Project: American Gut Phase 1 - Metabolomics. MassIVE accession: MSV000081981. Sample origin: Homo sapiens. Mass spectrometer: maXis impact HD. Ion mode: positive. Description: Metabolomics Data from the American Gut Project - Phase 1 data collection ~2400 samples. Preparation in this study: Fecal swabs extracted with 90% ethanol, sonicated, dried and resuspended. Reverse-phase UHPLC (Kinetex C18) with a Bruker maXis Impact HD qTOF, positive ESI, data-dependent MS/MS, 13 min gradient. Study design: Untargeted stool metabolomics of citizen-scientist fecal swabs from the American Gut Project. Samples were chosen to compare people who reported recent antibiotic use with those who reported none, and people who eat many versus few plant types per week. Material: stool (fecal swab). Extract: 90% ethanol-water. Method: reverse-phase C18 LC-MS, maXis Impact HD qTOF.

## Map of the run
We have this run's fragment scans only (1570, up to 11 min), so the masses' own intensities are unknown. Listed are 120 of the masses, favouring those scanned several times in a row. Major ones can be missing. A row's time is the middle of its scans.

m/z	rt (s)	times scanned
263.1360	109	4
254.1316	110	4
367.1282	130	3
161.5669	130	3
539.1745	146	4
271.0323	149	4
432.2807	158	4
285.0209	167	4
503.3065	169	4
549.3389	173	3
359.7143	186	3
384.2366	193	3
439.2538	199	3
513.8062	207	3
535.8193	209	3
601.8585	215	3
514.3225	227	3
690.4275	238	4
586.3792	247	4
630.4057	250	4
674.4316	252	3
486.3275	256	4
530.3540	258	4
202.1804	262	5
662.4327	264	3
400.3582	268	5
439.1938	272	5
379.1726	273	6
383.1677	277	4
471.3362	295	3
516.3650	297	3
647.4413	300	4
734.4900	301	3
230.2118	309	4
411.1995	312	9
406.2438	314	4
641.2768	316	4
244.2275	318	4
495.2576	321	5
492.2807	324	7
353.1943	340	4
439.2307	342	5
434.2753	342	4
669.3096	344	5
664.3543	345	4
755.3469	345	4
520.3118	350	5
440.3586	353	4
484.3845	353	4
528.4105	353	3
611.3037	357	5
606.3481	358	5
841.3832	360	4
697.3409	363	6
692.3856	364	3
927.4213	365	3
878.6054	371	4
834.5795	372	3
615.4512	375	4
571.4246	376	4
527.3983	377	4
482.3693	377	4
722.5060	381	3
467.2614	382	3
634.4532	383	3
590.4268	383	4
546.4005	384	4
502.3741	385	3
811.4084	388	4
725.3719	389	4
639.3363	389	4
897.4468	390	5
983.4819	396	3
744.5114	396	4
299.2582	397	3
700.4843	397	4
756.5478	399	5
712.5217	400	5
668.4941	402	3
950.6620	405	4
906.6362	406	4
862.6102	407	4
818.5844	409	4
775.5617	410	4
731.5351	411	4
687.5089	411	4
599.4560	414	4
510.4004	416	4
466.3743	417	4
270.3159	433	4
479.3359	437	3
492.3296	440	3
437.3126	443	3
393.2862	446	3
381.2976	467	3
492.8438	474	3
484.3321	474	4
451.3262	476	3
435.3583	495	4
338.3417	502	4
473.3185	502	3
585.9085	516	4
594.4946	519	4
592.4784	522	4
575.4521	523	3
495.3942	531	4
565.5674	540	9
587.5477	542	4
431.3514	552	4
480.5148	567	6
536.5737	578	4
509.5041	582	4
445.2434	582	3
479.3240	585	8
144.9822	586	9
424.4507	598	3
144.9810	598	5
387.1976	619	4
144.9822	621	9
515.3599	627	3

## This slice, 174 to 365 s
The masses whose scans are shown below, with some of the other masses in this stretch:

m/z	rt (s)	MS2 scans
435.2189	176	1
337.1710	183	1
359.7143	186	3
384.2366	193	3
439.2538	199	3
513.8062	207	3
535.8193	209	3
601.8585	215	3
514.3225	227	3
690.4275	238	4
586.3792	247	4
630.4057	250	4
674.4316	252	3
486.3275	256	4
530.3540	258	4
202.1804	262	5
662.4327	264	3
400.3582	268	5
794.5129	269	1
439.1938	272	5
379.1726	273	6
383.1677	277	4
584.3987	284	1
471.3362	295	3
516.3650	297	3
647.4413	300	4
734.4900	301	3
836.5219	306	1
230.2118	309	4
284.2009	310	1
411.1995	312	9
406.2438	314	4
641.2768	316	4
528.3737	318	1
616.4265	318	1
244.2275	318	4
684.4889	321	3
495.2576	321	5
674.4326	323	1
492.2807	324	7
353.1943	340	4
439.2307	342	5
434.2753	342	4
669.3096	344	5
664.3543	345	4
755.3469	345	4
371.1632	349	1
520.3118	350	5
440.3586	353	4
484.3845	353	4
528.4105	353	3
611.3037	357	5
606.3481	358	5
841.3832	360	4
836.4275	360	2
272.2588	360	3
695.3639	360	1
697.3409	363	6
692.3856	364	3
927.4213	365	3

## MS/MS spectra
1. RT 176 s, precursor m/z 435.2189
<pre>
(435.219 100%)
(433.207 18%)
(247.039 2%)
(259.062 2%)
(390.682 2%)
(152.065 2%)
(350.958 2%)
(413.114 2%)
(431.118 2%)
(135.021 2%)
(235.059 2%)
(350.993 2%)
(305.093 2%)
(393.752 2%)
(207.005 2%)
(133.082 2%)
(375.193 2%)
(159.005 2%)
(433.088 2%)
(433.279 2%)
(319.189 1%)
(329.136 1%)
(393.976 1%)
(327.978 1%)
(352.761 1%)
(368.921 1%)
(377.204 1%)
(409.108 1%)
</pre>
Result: Tentative composition C18H36NaO10+. Another ion of the same compound would help confirm this.

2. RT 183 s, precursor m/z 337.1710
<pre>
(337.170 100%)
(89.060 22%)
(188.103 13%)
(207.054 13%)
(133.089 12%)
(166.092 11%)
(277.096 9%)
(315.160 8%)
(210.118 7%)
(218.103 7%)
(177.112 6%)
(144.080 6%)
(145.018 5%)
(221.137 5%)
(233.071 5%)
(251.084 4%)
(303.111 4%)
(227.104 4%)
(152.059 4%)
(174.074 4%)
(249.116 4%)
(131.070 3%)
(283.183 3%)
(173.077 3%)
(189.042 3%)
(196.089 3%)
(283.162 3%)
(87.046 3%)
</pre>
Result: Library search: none. No confident formula. Small ions: 144.080 C10H10N+, 89.060 C4H9O2+.

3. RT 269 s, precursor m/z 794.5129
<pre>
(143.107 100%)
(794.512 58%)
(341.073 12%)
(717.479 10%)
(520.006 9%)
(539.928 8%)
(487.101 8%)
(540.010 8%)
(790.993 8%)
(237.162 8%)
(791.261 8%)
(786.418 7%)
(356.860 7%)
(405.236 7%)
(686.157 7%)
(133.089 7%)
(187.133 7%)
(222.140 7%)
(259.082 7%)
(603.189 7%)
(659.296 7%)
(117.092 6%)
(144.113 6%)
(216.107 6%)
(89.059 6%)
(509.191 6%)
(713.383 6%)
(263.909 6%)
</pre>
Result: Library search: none. No confident formula. Small ions: 117.092 C6H13O2+, 89.059 C4H9O2+.

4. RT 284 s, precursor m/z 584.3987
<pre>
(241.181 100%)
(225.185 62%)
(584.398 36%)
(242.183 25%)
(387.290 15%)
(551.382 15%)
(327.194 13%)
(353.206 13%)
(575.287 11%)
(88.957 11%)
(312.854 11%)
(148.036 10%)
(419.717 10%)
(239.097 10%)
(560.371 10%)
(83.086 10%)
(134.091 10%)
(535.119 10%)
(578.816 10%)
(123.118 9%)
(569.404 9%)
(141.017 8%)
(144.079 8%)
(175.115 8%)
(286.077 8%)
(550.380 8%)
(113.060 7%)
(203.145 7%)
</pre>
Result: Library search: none. No confident formula. Small ions: 113.060 C6H9O2+, 83.086 C6H11+.

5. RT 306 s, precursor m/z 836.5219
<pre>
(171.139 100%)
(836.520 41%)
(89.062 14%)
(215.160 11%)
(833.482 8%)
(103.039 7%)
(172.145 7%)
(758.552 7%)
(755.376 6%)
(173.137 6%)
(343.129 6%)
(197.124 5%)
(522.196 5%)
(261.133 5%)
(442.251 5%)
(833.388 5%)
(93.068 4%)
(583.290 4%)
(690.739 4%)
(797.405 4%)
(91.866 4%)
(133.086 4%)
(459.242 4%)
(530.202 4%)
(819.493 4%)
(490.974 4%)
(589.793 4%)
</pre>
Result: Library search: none. No confident formula. Small ions: 171.139 C10H19O2+, 103.039 C4H7O3+.

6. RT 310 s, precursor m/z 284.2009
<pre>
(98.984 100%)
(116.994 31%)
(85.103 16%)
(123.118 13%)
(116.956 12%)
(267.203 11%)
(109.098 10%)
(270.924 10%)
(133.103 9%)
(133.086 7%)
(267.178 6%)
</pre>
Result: Tentative composition C19H26NO+. A better scan would help confirm this. Some main peaks are unassigned, so the spectrum may be mixed.

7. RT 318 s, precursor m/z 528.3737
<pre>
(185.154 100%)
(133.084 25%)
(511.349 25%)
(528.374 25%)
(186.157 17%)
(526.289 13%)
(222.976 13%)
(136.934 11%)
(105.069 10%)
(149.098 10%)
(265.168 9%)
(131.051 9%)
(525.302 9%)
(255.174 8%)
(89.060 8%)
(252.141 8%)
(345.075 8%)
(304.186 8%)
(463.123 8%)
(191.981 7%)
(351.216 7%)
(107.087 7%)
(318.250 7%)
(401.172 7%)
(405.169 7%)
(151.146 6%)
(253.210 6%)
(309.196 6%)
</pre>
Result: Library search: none. No confident formula. Small ions: 105.069 C8H9+, 89.060 C4H9O2+.

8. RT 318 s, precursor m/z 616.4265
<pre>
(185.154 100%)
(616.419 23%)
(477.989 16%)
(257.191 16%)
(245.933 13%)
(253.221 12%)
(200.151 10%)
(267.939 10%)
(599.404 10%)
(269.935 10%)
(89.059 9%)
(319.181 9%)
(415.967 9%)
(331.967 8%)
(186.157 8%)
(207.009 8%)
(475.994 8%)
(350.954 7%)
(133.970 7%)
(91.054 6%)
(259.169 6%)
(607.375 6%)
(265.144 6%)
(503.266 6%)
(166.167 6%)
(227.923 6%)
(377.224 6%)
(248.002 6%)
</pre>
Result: Tentative composition C29H62NO12+.
Assigned peaks:
89.059 = C4H9O2+
91.054 = C7H7+
185.154 = C11H21O2+
259.169 = C17H23O2+
265.144 = C15H21O4+
616.419 = C29H62NO12+ (precursor)
Structure candidates for C29H58O12 [M+NH4]+, most likely first:
13% CCCCCCCCC(=O)OCCOCCOCCOCCOCCOCCOCCOCCOCCOCCO
87% something else

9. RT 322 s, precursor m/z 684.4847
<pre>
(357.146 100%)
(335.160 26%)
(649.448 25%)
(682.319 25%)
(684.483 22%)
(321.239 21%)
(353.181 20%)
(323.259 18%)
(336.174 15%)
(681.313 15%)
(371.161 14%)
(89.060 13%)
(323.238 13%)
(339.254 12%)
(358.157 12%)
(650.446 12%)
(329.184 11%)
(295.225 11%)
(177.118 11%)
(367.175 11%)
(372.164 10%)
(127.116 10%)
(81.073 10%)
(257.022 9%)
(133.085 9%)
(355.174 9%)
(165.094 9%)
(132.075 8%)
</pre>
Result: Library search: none. No confident formula. Precursor loses H2O + NH3 to 649.448. Small ions: 89.060 C4H9O2+.

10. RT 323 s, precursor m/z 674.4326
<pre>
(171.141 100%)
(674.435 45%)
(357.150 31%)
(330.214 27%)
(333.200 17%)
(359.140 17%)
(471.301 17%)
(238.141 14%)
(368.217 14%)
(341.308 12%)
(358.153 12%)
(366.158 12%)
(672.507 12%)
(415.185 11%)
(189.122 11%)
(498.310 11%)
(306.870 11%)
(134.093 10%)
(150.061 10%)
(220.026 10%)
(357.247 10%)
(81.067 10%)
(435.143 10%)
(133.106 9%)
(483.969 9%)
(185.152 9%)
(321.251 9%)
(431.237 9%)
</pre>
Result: Tentative composition C31H64NO14+. A better scan would help confirm this.

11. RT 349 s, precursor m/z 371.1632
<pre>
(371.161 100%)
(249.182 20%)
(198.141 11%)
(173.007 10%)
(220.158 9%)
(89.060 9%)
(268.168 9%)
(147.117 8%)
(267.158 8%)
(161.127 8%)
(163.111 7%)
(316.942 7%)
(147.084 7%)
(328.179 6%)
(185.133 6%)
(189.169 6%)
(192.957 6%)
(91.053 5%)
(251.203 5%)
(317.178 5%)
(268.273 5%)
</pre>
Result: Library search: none. No confident formula. Small ions: 147.117 C11H15+, 89.060 C4H9O2+.

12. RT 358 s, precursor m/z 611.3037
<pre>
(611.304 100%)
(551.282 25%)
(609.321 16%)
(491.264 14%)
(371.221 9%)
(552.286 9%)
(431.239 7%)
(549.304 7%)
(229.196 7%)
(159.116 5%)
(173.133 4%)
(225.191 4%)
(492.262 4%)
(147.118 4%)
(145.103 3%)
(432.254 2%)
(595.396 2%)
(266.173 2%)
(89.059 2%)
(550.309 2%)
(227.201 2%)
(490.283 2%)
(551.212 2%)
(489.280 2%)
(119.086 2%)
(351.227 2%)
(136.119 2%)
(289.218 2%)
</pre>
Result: Tentative composition C29H48NaO12+. A better scan would help confirm this.
Assigned peaks:
89.059 = C4H9O2+
119.086 = C9H11+
159.116 = C12H15+
173.133 = C13H17+
227.201 = C14H27O2+
229.196 = C17H25+
351.227 = C22H32NaO2+
371.221 = C21H32NaO4+
431.239 = C23H36NaO6+
489.280 = C26H42NaO7+
491.264 = C27H39O8+
549.304 = C28H46NaO9+ (loss of CH2O3)
551.282 = C27H44NaO10+ (loss of C2H4O2)
611.304 = C29H48NaO12+ (precursor)

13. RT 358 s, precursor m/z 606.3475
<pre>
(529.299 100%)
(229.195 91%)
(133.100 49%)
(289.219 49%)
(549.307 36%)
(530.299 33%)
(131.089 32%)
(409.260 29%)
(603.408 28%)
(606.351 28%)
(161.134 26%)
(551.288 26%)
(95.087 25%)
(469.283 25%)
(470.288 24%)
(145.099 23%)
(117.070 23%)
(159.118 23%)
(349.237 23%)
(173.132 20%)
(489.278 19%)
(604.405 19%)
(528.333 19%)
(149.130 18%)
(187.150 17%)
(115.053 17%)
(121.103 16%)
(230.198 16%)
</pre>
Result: Tentative composition C29H52NO12+. A better scan would help confirm this.
Assigned peaks:
115.053 = C9H7+
117.070 = C9H9+
173.132 = C13H17+
229.195 = C17H25+
349.237 = C21H33O4+
469.283 = C28H39NO5+•
470.288 = C28H40NO5+
529.299 = C27H45O10+ (loss of C2H7NO2)
606.351 = C29H52NO12+ (precursor)

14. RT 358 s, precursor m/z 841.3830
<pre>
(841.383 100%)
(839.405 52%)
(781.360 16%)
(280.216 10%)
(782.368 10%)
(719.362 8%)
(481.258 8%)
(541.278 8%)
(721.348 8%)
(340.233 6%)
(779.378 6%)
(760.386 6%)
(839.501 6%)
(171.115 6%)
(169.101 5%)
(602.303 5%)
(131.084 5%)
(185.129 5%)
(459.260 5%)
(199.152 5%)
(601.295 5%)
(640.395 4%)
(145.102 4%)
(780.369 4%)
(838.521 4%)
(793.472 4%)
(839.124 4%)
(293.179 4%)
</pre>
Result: Tentative composition C39H62NaO18+. Another ion of the same compound would help confirm this.
Assigned peaks:
145.102 = C11H13+
169.101 = C13H13+
459.260 = C23H39O9+
481.258 = C20H42NaO11+
541.278 = C29H42NaO8+
601.295 = C31H46NaO10+
779.378 = C38H60NaO15+ (loss of CH2O3)
781.360 = C37H58NaO16+ (loss of C2H4O2)
841.383 = C39H62NaO18+ (precursor)

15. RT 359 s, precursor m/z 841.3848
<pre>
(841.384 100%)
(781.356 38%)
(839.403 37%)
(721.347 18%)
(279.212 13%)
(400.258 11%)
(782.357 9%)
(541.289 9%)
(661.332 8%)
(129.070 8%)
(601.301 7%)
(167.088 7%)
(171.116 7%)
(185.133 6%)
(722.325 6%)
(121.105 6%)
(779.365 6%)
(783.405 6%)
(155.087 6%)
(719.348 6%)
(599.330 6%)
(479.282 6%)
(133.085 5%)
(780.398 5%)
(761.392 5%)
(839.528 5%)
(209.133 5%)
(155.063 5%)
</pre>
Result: Tentative composition C39H62NaO18+. Another ion of the same compound would help confirm this.
Assigned peaks:
129.070 = C10H9+
171.116 = C13H15+
185.133 = C14H17+
209.133 = C16H17+
279.212 = C21H27+
781.356 = C37H58NaO16+ (loss of C2H4O2)
841.384 = C39H62NaO18+ (precursor)

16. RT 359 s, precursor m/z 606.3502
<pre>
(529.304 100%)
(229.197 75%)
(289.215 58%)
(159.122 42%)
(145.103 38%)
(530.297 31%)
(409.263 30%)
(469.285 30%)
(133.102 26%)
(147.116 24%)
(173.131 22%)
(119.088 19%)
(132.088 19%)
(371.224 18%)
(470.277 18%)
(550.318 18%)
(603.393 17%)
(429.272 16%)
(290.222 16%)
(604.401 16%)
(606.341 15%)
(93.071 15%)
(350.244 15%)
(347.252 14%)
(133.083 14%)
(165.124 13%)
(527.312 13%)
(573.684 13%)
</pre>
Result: Tentative composition C29H52NO12+. A better scan would help confirm this.

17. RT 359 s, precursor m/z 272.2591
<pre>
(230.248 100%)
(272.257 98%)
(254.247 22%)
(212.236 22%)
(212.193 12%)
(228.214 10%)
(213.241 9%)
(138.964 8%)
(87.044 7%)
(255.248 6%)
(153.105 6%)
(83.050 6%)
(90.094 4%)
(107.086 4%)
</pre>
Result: Ion C16H34NO2+, likely [M+H]+ of C16H33NO2; structure open. A better scan would help confirm this.
Assigned peaks:
87.044 = C4H7O2+
212.236 = C14H30N+ (loss of C2H4O2)
230.248 = C14H32NO+ (loss of C2H2O)
254.247 = C16H32NO+ (loss of H2O)
272.257 = C16H34NO2+ (precursor)

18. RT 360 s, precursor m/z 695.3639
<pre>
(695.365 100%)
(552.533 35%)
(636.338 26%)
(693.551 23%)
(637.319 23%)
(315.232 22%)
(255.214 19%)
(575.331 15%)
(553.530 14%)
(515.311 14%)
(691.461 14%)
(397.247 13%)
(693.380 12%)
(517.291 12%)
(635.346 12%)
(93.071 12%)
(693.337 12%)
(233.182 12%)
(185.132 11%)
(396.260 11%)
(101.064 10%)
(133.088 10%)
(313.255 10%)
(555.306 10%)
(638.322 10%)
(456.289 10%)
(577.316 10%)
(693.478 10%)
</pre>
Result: Tentative composition C36H55O13+. A better scan would help confirm this.

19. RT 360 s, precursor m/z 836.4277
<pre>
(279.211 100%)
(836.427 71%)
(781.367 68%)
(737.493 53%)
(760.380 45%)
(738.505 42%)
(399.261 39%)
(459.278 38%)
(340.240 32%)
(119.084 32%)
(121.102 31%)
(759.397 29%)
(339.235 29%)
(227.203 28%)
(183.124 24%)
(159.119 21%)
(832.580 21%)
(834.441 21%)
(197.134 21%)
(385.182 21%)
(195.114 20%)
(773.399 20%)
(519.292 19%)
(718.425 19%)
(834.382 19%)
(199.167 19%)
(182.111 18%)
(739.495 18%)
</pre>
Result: Tentative composition C39H66NO18+. A better scan would help confirm this.

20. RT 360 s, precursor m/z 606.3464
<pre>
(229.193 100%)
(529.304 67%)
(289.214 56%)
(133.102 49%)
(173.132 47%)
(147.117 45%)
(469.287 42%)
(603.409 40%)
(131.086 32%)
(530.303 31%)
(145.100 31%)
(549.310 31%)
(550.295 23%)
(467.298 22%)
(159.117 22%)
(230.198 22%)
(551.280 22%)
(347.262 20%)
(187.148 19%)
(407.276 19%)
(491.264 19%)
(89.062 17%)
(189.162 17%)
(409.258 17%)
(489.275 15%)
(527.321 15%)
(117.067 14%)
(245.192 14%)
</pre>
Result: Tentative composition C29H52NO12+. A better scan would help confirm this.

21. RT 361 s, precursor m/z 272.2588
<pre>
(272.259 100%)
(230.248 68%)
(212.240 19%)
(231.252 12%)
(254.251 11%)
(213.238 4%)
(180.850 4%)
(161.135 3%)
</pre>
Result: Ion formula C16H34NO2+; adduct and structure open. A better scan would help confirm this.
Assigned peaks:
230.248 = C14H32NO+ (loss of C2H2O)
272.259 = C16H34NO2+ (precursor)

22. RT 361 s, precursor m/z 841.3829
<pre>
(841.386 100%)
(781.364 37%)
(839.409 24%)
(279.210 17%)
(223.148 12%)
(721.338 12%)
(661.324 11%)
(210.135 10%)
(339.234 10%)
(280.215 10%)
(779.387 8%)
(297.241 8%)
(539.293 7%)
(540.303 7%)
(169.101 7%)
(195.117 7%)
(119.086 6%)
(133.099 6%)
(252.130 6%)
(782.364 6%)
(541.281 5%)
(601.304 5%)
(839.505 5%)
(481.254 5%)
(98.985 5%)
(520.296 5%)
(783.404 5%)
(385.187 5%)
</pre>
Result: Tentative composition C39H62NaO18+. Another ion of the same compound would help confirm this.
Assigned peaks:
119.086 = C9H11+
169.101 = C13H13+
195.117 = C15H15+
223.148 = C17H19+
279.210 = C21H27+
385.187 = C19H29O8+
481.254 = C27H38NaO6+
540.303 = C30H45NaO7+•
841.386 = C39H62NaO18+ (precursor)

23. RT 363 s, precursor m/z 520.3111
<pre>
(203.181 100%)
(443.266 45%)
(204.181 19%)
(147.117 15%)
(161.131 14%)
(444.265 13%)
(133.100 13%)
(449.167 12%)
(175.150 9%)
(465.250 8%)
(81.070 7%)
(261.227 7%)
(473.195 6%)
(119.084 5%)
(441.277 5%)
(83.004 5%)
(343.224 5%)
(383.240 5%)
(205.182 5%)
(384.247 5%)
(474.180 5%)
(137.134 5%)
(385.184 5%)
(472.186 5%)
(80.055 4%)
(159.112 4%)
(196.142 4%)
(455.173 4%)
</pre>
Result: Tentative composition C25H46NO10+. A better scan would help confirm this.

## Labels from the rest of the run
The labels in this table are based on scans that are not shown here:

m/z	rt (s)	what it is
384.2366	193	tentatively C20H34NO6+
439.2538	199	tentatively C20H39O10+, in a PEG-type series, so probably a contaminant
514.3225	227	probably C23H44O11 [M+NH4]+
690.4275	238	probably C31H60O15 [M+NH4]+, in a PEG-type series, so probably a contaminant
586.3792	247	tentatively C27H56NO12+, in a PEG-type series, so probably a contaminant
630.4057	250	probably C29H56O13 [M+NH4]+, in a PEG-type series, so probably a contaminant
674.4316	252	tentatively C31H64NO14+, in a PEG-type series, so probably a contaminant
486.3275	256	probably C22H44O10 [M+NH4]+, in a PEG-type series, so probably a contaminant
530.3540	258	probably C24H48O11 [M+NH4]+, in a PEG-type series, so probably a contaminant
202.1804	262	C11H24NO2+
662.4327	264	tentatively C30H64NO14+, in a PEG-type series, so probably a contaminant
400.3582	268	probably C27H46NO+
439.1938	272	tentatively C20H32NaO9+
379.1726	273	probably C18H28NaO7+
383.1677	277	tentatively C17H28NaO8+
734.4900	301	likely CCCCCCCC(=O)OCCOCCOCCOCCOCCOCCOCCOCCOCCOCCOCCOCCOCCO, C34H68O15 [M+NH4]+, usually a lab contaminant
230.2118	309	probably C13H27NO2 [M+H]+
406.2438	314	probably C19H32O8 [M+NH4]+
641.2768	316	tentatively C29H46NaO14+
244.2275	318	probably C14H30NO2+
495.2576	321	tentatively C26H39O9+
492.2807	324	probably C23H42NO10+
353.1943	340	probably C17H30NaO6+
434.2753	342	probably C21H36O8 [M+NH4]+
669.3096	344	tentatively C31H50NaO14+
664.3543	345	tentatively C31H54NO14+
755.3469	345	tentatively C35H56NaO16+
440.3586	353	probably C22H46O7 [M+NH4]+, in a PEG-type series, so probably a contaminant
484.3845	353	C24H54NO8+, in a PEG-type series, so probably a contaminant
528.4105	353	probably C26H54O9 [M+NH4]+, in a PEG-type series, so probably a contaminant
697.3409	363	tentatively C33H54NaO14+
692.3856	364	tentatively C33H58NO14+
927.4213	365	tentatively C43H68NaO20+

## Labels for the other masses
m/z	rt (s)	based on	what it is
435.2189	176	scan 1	tentatively C18H36NaO10+
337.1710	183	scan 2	not assigned
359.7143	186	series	likely an ethoxylated polymer, in a series 44.026 Da apart in neutral mass
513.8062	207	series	likely an ethoxylated polymer, in a series 44.026 Da apart in neutral mass
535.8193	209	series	likely an ethoxylated polymer, in a series 44.026 Da apart in neutral mass
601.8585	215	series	likely an ethoxylated polymer, in a series 44.026 Da apart in neutral mass
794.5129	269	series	likely an ethoxylated polymer, in a series 44.026 Da apart in neutral mass
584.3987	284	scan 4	not assigned
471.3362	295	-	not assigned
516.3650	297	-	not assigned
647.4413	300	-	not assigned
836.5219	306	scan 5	not assigned
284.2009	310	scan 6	tentatively C19H26NO+ (the spectrum may be mixed)
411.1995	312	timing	probably [M+Na]+ of the molecule that gives 406.2438 (C19H32O8)
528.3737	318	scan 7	not assigned
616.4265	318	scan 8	tentatively C29H62NO12+
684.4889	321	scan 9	not assigned
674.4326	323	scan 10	tentatively C31H64NO14+
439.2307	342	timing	probably [M+Na]+ of the molecule that gives 434.2753 (C21H36O8)
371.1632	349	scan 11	not assigned
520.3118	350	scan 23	tentatively C25H46NO10+
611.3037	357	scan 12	tentatively C29H48NaO12+
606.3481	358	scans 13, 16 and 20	tentatively C29H52NO12+
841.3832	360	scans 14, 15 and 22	tentatively C39H62NaO18+
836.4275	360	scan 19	tentatively C39H66NO18+
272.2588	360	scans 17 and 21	probably C16H33NO2 [M+H]+
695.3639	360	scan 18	tentatively C36H55O13+

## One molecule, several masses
- At 314 s, 2 masses probably come from one molecule, C19H32O8: 406.2438 [M+NH4]+ and 411.1995 [M+Na]+.
- At 342 s, 2 masses probably come from one molecule, C21H36O8: 434.2753 [M+NH4]+ and 439.2307 [M+Na]+.